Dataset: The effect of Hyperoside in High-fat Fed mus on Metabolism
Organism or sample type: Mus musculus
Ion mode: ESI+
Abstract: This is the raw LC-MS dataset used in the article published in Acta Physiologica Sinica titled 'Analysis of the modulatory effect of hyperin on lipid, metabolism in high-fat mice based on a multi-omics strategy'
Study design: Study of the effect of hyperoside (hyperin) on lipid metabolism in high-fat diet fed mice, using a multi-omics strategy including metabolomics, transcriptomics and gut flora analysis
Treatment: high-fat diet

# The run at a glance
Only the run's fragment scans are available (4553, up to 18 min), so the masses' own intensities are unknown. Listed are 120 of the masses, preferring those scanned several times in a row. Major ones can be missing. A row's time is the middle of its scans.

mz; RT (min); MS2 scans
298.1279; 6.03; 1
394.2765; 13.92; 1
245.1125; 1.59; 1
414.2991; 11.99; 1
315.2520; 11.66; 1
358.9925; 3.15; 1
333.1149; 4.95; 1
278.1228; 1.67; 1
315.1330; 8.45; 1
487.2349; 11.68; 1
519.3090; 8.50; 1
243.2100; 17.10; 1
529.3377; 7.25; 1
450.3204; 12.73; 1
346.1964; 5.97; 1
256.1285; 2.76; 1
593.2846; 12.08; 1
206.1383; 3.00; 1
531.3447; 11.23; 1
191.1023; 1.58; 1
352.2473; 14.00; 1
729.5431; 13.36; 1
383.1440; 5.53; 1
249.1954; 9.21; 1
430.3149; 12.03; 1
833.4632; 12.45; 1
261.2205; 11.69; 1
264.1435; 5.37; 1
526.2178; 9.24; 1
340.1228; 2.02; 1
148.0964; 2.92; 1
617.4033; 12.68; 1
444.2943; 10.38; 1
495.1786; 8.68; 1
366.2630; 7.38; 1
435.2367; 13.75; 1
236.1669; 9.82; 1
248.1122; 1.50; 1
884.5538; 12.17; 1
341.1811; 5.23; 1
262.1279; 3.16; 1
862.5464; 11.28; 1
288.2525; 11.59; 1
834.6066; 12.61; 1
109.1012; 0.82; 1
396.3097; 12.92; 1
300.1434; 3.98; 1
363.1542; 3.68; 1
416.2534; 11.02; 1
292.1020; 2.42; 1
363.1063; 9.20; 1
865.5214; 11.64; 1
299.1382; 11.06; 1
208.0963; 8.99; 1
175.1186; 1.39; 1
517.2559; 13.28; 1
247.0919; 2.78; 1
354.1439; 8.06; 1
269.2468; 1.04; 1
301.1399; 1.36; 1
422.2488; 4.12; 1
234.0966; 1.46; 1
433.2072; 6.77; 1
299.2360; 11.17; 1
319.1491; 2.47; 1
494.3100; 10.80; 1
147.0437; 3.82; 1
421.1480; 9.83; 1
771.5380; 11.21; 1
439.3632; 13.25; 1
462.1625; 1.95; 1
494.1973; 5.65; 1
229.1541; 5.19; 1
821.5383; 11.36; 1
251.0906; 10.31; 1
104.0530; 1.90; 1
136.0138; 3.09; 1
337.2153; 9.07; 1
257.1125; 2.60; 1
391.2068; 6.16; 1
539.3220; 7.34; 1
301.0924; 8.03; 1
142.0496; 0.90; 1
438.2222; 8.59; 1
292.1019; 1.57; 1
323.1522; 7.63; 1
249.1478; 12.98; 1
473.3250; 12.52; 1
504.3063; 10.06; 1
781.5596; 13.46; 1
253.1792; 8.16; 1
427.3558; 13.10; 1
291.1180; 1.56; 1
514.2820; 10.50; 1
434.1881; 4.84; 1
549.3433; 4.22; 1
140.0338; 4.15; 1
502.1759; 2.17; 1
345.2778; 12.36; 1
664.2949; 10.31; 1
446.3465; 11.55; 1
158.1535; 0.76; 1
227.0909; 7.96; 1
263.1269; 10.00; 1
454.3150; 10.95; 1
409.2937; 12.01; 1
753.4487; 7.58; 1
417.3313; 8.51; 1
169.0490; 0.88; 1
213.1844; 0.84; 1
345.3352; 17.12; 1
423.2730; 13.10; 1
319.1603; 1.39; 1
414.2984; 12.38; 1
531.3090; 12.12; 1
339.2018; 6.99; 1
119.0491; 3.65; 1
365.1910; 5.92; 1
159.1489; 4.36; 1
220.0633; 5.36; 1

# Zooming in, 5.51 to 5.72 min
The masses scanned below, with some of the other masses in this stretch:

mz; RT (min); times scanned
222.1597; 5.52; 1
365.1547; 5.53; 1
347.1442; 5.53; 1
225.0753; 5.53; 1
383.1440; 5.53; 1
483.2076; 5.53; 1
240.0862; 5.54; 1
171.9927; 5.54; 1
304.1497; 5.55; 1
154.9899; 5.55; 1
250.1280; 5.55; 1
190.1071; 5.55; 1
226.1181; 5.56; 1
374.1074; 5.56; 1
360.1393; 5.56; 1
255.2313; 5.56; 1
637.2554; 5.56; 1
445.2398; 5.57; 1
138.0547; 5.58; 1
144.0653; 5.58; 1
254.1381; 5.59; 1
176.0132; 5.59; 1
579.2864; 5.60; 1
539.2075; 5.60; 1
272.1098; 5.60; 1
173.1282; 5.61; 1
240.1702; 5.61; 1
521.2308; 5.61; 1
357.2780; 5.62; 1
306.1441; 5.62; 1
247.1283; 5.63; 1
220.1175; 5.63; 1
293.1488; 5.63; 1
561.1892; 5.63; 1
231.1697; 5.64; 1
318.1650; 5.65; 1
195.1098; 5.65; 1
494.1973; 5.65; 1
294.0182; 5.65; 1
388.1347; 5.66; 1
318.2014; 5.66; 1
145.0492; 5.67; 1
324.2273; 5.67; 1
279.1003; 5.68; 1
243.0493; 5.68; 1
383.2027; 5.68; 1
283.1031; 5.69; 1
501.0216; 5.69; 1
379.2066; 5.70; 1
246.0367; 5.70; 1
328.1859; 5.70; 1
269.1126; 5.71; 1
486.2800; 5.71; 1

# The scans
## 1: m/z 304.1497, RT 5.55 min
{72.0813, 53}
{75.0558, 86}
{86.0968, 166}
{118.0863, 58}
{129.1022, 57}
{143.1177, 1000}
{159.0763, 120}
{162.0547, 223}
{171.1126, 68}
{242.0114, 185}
Ion C12H22N3O6+, likely [M+H]+ of C12H21N3O6; structure open.
Fragment ions:
  171.1126: C8H15N2O2+
  162.0547: C9H8NO2+
  159.0763: C6H11N2O3+
  143.1177: C7H15N2O+
  129.1022: C6H13N2O+
  118.0863: C5H12NO2+
  86.0968: C5H12N+
  75.0558: C2H7N2O+
  72.0813: C4H10N+
Structure candidates for C12H21N3O6 [M+H]+, most likely first:
  Gly-Ile-Asp, CCC(C)C(NC(=O)CN)C(=O)NC(CC(=O)O)C(=O)O, p=9%
  Gly-Leu-Asp, CC(C)CC(NC(=O)CN)C(=O)NC(CC(=O)O)C(=O)O, p=4%
  something else, p=87%

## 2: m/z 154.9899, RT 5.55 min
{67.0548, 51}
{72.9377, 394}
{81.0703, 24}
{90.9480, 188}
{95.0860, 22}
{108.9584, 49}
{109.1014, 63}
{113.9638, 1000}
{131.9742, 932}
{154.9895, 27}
Likely inorganic or metal-containing ion.

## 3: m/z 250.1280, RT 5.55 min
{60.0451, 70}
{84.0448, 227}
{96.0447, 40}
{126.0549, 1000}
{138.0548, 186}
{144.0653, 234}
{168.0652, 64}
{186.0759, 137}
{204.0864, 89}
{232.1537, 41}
[M+H]+ of C10H19NO6, probably CCOC1OC(CO)C(O)C(O)C1NC(C)=O. Likely class: Organooxygen compounds.
Fragment ions:
  204.0864: C8H14NO5+ HexNAc oxonium
  186.0759: C8H12NO4+
  168.0652: C8H10NO3+
  144.0653: C6H10NO3+
  138.0548: C7H8NO2+
  126.0549: C6H8NO2+
  84.0448: C4H6NO+
  60.0451: C2H6NO+
Structure candidates for C10H19NO6 [M+H]+, most likely first:
  CCOC1OC(CO)C(O)C(O)C1NC(C)=O, p=71%
  something else, p=29%

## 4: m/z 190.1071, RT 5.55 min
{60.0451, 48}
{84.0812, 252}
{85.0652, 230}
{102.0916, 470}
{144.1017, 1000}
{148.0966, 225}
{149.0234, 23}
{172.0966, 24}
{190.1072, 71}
The ion is C8H16NO4+.
Fragment ions:
  190.1072: C8H16NO4+ precursor
  148.0966: C6H14NO3+
  144.1017: C7H14NO2+
  102.0916: C5H12NO+
  85.0652: C5H9O+
  84.0812: C5H10N+
  60.0451: C2H6NO+

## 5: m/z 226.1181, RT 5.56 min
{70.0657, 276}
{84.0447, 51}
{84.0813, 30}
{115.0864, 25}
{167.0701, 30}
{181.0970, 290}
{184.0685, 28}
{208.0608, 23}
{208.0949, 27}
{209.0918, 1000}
Ion C10H16N3O3+, likely [M+H]+ of C10H15N3O3; structure open.
Fragment ions:
  209.0918: C10H13N2O3+
  181.0970: C9H13N2O2+
  84.0447: C4H6NO+
  70.0657: C4H8N+
Structure candidates for C10H15N3O3 [M+H]+, most likely first:
  NC(=O)CCC1NC(=O)C2CCCN2C1=O (in silico), p=20%
  NC(=O)C1CCC(=O)N2CCCC2C(=O)N1, p=4%
  NC(=O)C1CCCN1C(=O)C1CCC(=O)N1, p=3%
  something else, p=73%

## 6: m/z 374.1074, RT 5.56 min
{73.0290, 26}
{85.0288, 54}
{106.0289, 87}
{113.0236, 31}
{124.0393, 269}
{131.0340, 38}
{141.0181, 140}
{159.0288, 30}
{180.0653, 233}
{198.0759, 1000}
The ion is C15H20NO10+.
Fragment ions:
  198.0759: C9H12NO4+
  180.0653: C9H10NO3+
  141.0181: C6H5O4+
  124.0393: C6H6NO2+
  106.0289: C6H4NO+
  85.0288: C4H5O2+

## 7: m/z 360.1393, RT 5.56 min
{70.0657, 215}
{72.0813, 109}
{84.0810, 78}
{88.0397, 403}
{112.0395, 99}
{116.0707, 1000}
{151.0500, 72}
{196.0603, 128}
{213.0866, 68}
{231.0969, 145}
Ion C14H22N3O8+, likely [M+H]+ of C14H21N3O8; structure open.
Fragment ions:
  231.0969: C9H15N2O5+
  213.0866: C9H13N2O4+
  196.0603: C9H10NO4+
  151.0500: C7H7N2O2+
  116.0707: C5H10NO2+
  112.0395: C5H6NO2+
  88.0397: C3H6NO2+
  84.0810: C5H10N+
  72.0813: C4H10N+
  70.0657: C4H8N+
Structure candidates for C14H21N3O8 [M+H]+, most likely first:
  Glu-Asp-Pro, NC(CCC(=O)O)C(=O)NC(CC(=O)O)C(=O)N1CCCC1C(=O)O, p=7%
  CC(=O)NC(CO)C(=O)NC(CC(=O)O)C(=O)N1CCCC1C(=O)O (in silico), p=6%
  something else, p=87%

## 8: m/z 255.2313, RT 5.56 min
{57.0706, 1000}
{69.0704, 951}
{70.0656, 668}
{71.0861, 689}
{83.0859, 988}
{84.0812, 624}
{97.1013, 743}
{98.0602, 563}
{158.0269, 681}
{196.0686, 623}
Fragments with one fitting formula: 97.1013 C7H13+, 83.0859 C6H11+. No confident formula. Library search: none.

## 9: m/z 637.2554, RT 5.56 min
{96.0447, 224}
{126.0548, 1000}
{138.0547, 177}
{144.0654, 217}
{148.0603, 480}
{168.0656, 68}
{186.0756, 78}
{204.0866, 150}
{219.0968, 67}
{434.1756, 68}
Fragments with one fitting formula: 168.0656 C8H10NO3+, 148.0603 C5H10NO4+, 144.0654 C6H10NO3+, 138.0547 C7H8NO2+, 126.0548 C6H8NO2+, 96.0447 C5H6NO+. No confident formula. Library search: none. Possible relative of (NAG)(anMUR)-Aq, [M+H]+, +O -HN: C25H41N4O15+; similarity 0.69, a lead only.

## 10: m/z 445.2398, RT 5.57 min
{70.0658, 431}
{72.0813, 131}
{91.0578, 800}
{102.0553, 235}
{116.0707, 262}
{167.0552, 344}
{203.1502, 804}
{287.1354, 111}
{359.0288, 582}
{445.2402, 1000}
Ion formula probably C18H33N6O7+. This spectrum alone may not be enough to confirm it.
Fragment ions:
  445.2402: C18H33N6O7+ precursor
  287.1354: C11H19N4O5+
  203.1502: C8H19N4O2+
  167.0552: C5H11O6+
  116.0707: C5H10NO2+
  102.0553: C4H8NO2+
  72.0813: C4H10N+
  70.0658: C4H8N+

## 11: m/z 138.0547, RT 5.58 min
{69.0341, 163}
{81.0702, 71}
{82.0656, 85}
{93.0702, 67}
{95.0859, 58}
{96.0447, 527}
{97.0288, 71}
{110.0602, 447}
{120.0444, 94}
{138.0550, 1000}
The ion is C7H8NO2+.
Fragment ions:
  138.0550: C7H8NO2+ precursor
  120.0444: C7H6NO+
  110.0602: C6H8NO+
  97.0288: C5H5O2+
  96.0447: C5H6NO+
  82.0656: C5H8N+
  69.0341: C4H5O+

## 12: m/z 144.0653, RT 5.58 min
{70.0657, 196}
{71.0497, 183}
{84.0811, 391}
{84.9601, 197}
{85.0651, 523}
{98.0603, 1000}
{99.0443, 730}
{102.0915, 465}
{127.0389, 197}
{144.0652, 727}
The ion is C6H10NO3+.
Fragment ions:
  144.0652: C6H10NO3+ precursor
  127.0389: C6H7O3+
  99.0443: C5H7O2+
  98.0603: C5H8NO+
  85.0651: C5H9O+
  71.0497: C4H7O+
  70.0657: C4H8N+

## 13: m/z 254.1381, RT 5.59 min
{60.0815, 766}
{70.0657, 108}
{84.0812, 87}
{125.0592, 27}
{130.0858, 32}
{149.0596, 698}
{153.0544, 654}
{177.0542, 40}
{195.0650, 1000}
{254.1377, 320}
The ion is C13H20NO4+.
Fragment ions:
  254.1377: C13H20NO4+ precursor
  195.0650: C10H11O4+
  153.0544: C8H9O3+
  149.0596: C9H9O2+
  84.0812: C5H10N+
  70.0657: C4H8N+
  60.0815: C3H10N+

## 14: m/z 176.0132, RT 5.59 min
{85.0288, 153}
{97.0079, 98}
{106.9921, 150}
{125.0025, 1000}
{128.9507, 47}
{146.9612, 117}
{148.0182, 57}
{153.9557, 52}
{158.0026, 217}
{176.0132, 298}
Mass differences fit H2O to 158.0026. Fragments with one fitting formula: 85.0288 C4H5O2+. No confident formula. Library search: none.

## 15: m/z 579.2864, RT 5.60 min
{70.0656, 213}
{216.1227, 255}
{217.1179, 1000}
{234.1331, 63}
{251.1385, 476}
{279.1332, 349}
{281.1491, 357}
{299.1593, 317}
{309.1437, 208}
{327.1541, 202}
Fragments with one fitting formula: 70.0656 C4H8N+. No confident formula. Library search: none.

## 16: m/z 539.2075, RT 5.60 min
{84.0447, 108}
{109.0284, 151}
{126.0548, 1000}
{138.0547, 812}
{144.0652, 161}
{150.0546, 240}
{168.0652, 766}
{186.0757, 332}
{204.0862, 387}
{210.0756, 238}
Level 2: (NAG)(DAM)-None | C21H34N2O14 | [M+H]+ | CC(=O)NC1C(OC2C(COC(C)=O)OC(O)C(NC(C)=O)C2OC(C)C(=O)O)OC(CO)C(O)C1O.
Fragment ions:
  210.0756: C10H12NO4+
  204.0862: C8H14NO5+ HexNAc oxonium
  186.0757: C8H12NO4+
  168.0652: C8H10NO3+
  150.0546: C8H8NO2+
  144.0652: C6H10NO3+
  138.0547: C7H8NO2+
  126.0548: C6H8NO2+
  109.0284: C6H5O2+
  84.0447: C4H6NO+

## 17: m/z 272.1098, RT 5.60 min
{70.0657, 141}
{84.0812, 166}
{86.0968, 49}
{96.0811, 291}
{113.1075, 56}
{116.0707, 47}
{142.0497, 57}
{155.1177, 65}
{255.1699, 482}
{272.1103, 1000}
Comes out with scan 3, and together they fit one molecule, C10H19NO6, as [M+H]+ there and [M+Na]+ here. The ion is then C10H19NNaO6+.
Fragment ions:
  272.1103: C10H19NNaO6+ precursor
  142.0497: C6H8NO3+
  116.0707: C5H10NO2+
  96.0811: C6H10N+
  86.0968: C5H12N+
  84.0812: C5H10N+
  70.0657: C4H8N+

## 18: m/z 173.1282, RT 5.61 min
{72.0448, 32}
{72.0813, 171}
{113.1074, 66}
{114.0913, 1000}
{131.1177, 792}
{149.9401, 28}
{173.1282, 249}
Putatively N-(4-acetamidobutyl)acetamide (C8H16N2O2, [M+H]+): CC(=O)NCCCCNC(C)=O.
Fragment ions:
  173.1282: C8H17N2O2+ precursor
  131.1177: C6H15N2O+
  114.0913: C6H12NO+ (piece *CCCCNC(C)=O)
  113.1074: C6H13N2+
  72.0813: C4H10N+
  72.0448: C3H6NO+

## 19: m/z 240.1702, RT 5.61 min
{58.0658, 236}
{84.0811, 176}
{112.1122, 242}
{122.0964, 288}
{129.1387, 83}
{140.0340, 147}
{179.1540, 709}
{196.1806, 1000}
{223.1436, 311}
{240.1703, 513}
The ion is C12H22N3O2+.
Fragment ions:
  240.1703: C12H22N3O2+ precursor
  223.1436: C12H19N2O2+
  196.1806: C11H22N3+
  179.1540: C11H19N2+
  129.1387: C7H17N2+
  122.0964: C8H12N+
  112.1122: C7H14N+
  84.0811: C5H10N+
  58.0658: C3H8N+

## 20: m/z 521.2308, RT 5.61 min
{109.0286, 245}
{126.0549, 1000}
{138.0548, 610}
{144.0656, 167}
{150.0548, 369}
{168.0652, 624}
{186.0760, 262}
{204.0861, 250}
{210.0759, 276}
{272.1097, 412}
Appears at about the same time as scan 3, and the two masses fit one molecule, C10H19NO6, as [M+H]+ there and [2M+Na]+ here. Tentatively CCOC1OC(CO)C(O)C(O)C1NC(C)=O (C10H19NO6, [2M+Na]+). This ion alone may not settle the call.
Fragment ions:
  272.1097: C10H19NNaO6+
  210.0759: C10H12NO4+
  204.0861: C8H14NO5+
  186.0760: C8H12NO4+
  168.0652: C8H10NO3+
  150.0548: C8H8NO2+
  144.0656: C6H10NO3+
  138.0548: C7H8NO2+
  126.0549: C6H8NO2+
  109.0286: C6H5O2+

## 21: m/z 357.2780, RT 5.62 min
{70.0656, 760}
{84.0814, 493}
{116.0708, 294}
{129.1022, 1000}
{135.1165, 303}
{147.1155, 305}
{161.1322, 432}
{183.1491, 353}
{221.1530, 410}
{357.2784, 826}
Fragments with one fitting formula: 161.1322 C12H17+, 135.1165 C10H15+, 129.1022 C6H13N2O+, 116.0708 C5H10NO2+. No confident formula. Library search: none.

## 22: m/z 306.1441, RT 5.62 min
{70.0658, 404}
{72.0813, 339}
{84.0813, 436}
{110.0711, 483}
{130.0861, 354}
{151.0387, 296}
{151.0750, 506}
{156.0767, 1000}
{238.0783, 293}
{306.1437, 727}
Ion formula probably C15H20N3O4+.
Fragment ions:
  306.1437: C15H20N3O4+ precursor
  156.0767: C6H10N3O2+
  151.0750: C9H11O2+
  151.0387: C8H7O3+
  130.0861: C6H12NO2+
  110.0711: C5H8N3+
  84.0813: C5H10N+
  72.0813: C4H10N+
  70.0658: C4H8N+

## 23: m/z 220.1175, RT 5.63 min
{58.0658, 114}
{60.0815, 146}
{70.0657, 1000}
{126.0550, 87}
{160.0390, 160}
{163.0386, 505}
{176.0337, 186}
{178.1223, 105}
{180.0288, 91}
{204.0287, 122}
The ion is C9H18NO5+.
Fragment ions:
  126.0550: C6H8NO2+
  70.0657: C4H8N+
  60.0815: C3H10N+
  58.0658: C3H8N+

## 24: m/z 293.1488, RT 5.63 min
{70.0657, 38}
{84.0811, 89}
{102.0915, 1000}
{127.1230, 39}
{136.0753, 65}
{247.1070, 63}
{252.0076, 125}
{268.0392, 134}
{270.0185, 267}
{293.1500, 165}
Ion formula probably C15H21N2O4+. This spectrum alone may not be enough to confirm it.
Fragment ions:
  293.1500: C15H21N2O4+ precursor
  247.1070: C13H15N2O3+
  136.0753: C8H10NO+
  102.0915: C5H12NO+
  84.0811: C5H10N+

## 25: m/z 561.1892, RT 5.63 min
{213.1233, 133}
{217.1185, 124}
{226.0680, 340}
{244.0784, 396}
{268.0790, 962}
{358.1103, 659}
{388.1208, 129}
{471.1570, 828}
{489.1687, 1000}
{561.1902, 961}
Appears at about the same time as scan 16, and the two masses fit one molecule, C21H34N2O14, as [M+H]+ there and [M+Na]+ here. [M+Na]+ of C21H34N2O14; probably (NAG)(DAM)-None, CC(=O)NC1C(OC2C(COC(C)=O)OC(O)C(NC(C)=O)C2OC(C)C(=O)O)OC(CO)C(O)C1O or a near isomer.
Fragment ions:
  561.1902: C21H34N2NaO14+ precursor
  489.1687: C18H30N2NaO12+
  471.1570: C18H28N2NaO11+
  388.1208: C14H23NNaO10+
  358.1103: C13H21NNaO9+
  268.0790: C10H15NNaO6+
  244.0784: C8H15NNaO6+
  226.0680: C8H13NNaO5+
  217.1185: C9H17N2O4+
  213.1233: C10H17N2O3+
Structure candidates for C21H34N2O14 [M+Na]+, most likely first:
  (NAG)(DAM)-None, CC(=O)NC1C(OC2C(COC(C)=O)OC(O)C(NC(C)=O)C2OC(C)C(=O)O)OC(CO)C(O)C1O, p=47%
  (DAG)(NAM)-None, CC(=O)NC1C(OC2C(CO)OC(O)C(NC(C)=O)C2OC(C)C(=O)O)OC(COC(C)=O)C(O)C1O, p=7%
  something else, p=46%

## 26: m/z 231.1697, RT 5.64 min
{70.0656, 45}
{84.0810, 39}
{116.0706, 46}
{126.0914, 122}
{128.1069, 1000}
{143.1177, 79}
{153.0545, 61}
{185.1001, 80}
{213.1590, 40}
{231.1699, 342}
Ion C11H23N2O3+, likely [M+H]+ of C11H22N2O3; structure open.
Fragment ions:
  231.1699: C11H23N2O3+ precursor
  143.1177: C7H15N2O+
  128.1069: C7H14NO+
  126.0914: C7H12NO+
  116.0706: C5H10NO2+
  70.0656: C4H8N+

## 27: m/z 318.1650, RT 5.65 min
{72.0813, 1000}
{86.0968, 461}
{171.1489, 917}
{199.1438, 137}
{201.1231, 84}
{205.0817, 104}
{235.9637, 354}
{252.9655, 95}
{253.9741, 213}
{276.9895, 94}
Ion C13H24N3O6+, likely [M+H]+ of C13H23N3O6; structure open.
Fragment ions:
  205.0817: C7H13N2O5+
  201.1231: C9H17N2O3+
  199.1438: C10H19N2O2+
  171.1489: C9H19N2O+
  86.0968: C5H12N+
  72.0813: C4H10N+
Structure candidates for C13H23N3O6 [M+H]+, most likely first:
  Ala-Val-Glu, CC(N)C(=O)NC(C(=O)NC(CCC(=O)O)C(=O)O)C(C)C, p=8%
  Val-Ala-Glu, CC(NC(=O)C(N)C(C)C)C(=O)NC(CCC(=O)O)C(=O)O, p=7%
  Gly-Ile-Glu, CCC(C)C(NC(=O)CN)C(=O)NC(CCC(=O)O)C(=O)O, p=3%
  something else, p=82%

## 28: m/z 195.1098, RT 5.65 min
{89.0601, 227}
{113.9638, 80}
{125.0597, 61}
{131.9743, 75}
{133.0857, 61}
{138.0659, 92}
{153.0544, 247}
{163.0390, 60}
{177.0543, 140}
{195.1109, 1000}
Appears at about the same time as scan 18, and together they fit one molecule, C8H16N2O2, as [M+H]+ there and [M+Na]+ here. The ion is then C8H16N2NaO2+.

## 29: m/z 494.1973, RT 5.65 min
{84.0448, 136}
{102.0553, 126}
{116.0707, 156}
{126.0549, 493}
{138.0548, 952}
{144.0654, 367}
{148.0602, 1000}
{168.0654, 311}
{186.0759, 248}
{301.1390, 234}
Tentatively CC(=O)NC1C(O)OC(CO)C(O)C1OC(C)C(=O)NC(C)C(=O)NC(CCC(=O)O)C(=O)O or a related isomer (C19H31N3O12, [M+H]+).
Fragment ions:
  301.1390: C13H21N2O6+
  186.0759: C8H12NO4+
  168.0654: C8H10NO3+
  148.0602: C5H10NO4+
  144.0654: C6H10NO3+
  138.0548: C7H8NO2+
  126.0549: C6H8NO2+
  116.0707: C5H10NO2+
  102.0553: C4H8NO2+
  84.0448: C4H6NO+

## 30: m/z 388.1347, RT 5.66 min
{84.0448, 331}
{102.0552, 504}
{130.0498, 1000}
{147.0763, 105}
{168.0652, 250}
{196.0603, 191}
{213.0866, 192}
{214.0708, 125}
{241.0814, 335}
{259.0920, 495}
The ion is C15H22N3O9+.
Fragment ions:
  259.0920: C10H15N2O6+
  241.0814: C10H13N2O5+
  214.0708: C9H12NO5+
  213.0866: C9H13N2O4+
  196.0603: C9H10NO4+
  168.0652: C8H10NO3+
  147.0763: C5H11N2O3+
  130.0498: C5H8NO3+
  102.0552: C4H8NO2+
  84.0448: C4H6NO+

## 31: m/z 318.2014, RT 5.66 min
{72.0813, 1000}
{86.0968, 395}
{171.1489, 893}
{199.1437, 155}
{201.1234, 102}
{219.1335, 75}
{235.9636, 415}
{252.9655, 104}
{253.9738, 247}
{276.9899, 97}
Ion C14H28N3O5+, likely [M+H]+ of C14H27N3O5; structure open.
Fragment ions:
  219.1335: C9H19N2O4+
  201.1234: C9H17N2O3+
  199.1437: C10H19N2O2+
  171.1489: C9H19N2O+
  86.0968: C5H12N+
  72.0813: C4H10N+

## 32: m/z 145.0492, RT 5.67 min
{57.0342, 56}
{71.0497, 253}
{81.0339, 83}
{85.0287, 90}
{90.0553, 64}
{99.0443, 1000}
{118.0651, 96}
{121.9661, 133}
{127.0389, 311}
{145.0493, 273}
The ion is C6H9O4+.
Fragment ions:
  145.0493: C6H9O4+ precursor
  127.0389: C6H7O3+
  99.0443: C5H7O2+
  85.0287: C4H5O2+
  81.0339: C5H5O+
  71.0497: C4H7O+
  57.0342: C3H5O+

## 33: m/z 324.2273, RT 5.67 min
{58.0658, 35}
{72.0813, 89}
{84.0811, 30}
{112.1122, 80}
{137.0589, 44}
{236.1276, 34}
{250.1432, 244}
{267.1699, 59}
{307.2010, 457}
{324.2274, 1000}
The ion is C17H30N3O3+.
Fragment ions:
  324.2274: C17H30N3O3+ precursor
  307.2010: C17H27N2O3+
  267.1699: C14H23N2O3+
  250.1432: C14H20NO3+
  236.1276: C13H18NO3+
  137.0589: C8H9O2+
  112.1122: C7H14N+
  84.0811: C5H10N+
  72.0813: C4H10N+
  58.0658: C3H8N+

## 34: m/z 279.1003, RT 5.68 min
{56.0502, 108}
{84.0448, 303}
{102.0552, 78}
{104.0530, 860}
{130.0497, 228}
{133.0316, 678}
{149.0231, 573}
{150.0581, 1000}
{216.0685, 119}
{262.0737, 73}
gamma-Glutamylmethionine, C10H18N2O5S, [M+H]+, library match (level 2). SMILES CSCCC(N=C(O)CCC(N)C(=O)O)C(=O)O.
Fragment ions:
  262.0737: C10H16NO5S+
  216.0685: C9H14NO3S+
  150.0581: C5H12NO2S+
  133.0316: C5H9O2S+ (piece *C(CCSC)C(=O)O)
  130.0497: C5H8NO3+
  104.0530: C4H10NS+
  102.0552: C4H8NO2+ (piece *CCC(N)C(=O)O)
  84.0448: C4H6NO+
  56.0502: C3H6N+

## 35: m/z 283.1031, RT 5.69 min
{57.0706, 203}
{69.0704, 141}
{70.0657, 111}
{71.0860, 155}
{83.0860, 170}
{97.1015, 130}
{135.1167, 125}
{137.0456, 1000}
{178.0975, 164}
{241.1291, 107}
Mass differences fit C6H10O4 to 137.0456. Candidate ion formulas, none certain: C11H15N4O5+ 0.67. If right, neutral C11H14N4O5, [M+H]+. If C11H15N4O5+: fragments: 178.0975 C9H12N3O+, 137.0456 C5H5N4O+, 97.1015 C7H13+, 83.0860 C6H11+, 71.0860 C5H11+, 70.0657 C4H8N+, 69.0704 C5H9+, 57.0706 C4H9+. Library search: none.

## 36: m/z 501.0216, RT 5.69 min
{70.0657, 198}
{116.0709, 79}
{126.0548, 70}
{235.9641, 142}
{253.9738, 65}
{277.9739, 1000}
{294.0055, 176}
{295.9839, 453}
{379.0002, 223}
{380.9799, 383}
Fragments with one fitting formula: 126.0548 C6H8NO2+, 116.0709 C5H10NO2+. No confident formula. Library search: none.

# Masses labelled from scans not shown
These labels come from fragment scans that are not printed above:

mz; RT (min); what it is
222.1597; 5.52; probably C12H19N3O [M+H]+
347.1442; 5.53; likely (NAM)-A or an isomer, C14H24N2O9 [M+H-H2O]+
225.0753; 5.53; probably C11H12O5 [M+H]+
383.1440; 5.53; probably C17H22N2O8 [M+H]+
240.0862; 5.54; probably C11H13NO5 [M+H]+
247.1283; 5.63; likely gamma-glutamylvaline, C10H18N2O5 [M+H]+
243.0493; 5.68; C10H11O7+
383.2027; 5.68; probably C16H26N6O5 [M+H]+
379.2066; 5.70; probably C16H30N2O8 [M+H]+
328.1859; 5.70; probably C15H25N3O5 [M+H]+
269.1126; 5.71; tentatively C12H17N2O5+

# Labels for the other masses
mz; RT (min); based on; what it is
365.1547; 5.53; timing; probably [M+H]+ of the molecule that gives 347.1442 (likely (NAM)-A or an isomer)
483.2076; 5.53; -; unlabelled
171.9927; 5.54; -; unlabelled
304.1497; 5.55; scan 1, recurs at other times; probably C12H21N3O6 [M+H]+ (perhaps background, or a peak's tail)
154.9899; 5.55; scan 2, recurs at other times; probably an inorganic or metal-containing ion (perhaps background, or a peak's tail)
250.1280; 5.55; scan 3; likely CCOC1OC(CO)C(O)C(O)C1NC(C)=O, C10H19NO6 [M+H]+
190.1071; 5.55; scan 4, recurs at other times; C8H16NO4+ (perhaps background, or a peak's tail)
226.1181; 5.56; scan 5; probably C10H15N3O3 [M+H]+
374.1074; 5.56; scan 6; C15H20NO10+
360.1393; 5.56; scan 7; probably C14H21N3O8 [M+H]+
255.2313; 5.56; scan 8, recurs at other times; unlabelled (perhaps background, or a peak's tail)
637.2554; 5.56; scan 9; unlabelled
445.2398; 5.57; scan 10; tentatively C18H33N6O7+
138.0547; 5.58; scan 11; C7H8NO2+
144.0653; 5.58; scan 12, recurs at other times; C6H10NO3+ (perhaps background, or a peak's tail)
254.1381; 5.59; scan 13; C13H20NO4+
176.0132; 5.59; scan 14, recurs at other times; unlabelled (perhaps background, or a peak's tail)
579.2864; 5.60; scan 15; unlabelled
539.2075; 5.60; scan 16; putatively (NAG)(DAM)-None, C21H34N2O14 [M+H]+
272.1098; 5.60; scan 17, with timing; probably [M+Na]+ of the molecule that gives 250.1280 (likely CCOC1OC(CO)C(O)C(O)C1NC(C)=O)
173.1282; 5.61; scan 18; putatively N-(4-acetamidobutyl)acetamide, C8H16N2O2 [M+H]+
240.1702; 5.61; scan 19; C12H22N3O2+
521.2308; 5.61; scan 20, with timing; probably [2M+Na]+ of the molecule that gives 250.1280 (likely CCOC1OC(CO)C(O)C(O)C1NC(C)=O)
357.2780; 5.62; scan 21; unlabelled
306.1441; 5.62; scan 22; tentatively C15H20N3O4+
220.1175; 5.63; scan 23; C9H18NO5+
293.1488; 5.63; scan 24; tentatively C15H21N2O4+
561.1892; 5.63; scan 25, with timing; probably [M+Na]+ of the molecule that gives 539.2075 (putatively (NAG)(DAM)-None)
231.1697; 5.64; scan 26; probably C11H22N2O3 [M+H]+
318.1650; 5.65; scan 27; probably C13H23N3O6 [M+H]+
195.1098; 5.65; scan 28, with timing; probably [M+Na]+ of the molecule that gives 173.1282 (putatively N-(4-acetamidobutyl)acetamide)
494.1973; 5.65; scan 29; tentatively CC(=O)NC1C(O)OC(CO)C(O)C1OC(C)C(=O)NC(C)C(=O)NC(CCC(=O)O)C(=O)O or an isomer, C19H31N3O12 [M+H]+
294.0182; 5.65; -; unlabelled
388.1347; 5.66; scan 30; C15H22N3O9+
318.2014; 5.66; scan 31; probably C14H27N3O5 [M+H]+
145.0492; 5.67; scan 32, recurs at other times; C6H9O4+ (perhaps background, or a peak's tail)
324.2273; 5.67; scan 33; C17H30N3O3+
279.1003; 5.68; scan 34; putatively gamma-Glutamylmethionine, C10H18N2O5S [M+H]+
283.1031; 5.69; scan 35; unlabelled
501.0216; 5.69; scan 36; unlabelled
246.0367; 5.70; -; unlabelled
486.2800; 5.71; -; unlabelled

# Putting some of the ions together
- At 5.53 min, 2 masses probably come from one molecule, likely (NAM)-A or an isomer (C14H24N2O9): 347.1442 [M+H-H2O]+ and 365.1547 [M+H]+.
- At 5.55 min, 3 masses probably come from one molecule, likely CCOC1OC(CO)C(O)C(O)C1NC(C)=O (C10H19NO6): 250.1280 [M+H]+, 272.1098 [M+Na]+ and 521.2308 [2M+Na]+.
- At 5.60 min, 2 masses probably come from one molecule, putatively (NAG)(DAM)-None (C21H34N2O14): 539.2075 [M+H]+ and 561.1892 [M+Na]+.
- At 5.61 min, 2 masses probably come from one molecule, putatively N-(4-acetamidobutyl)acetamide (C8H16N2O2): 173.1282 [M+H]+ and 195.1098 [M+Na]+.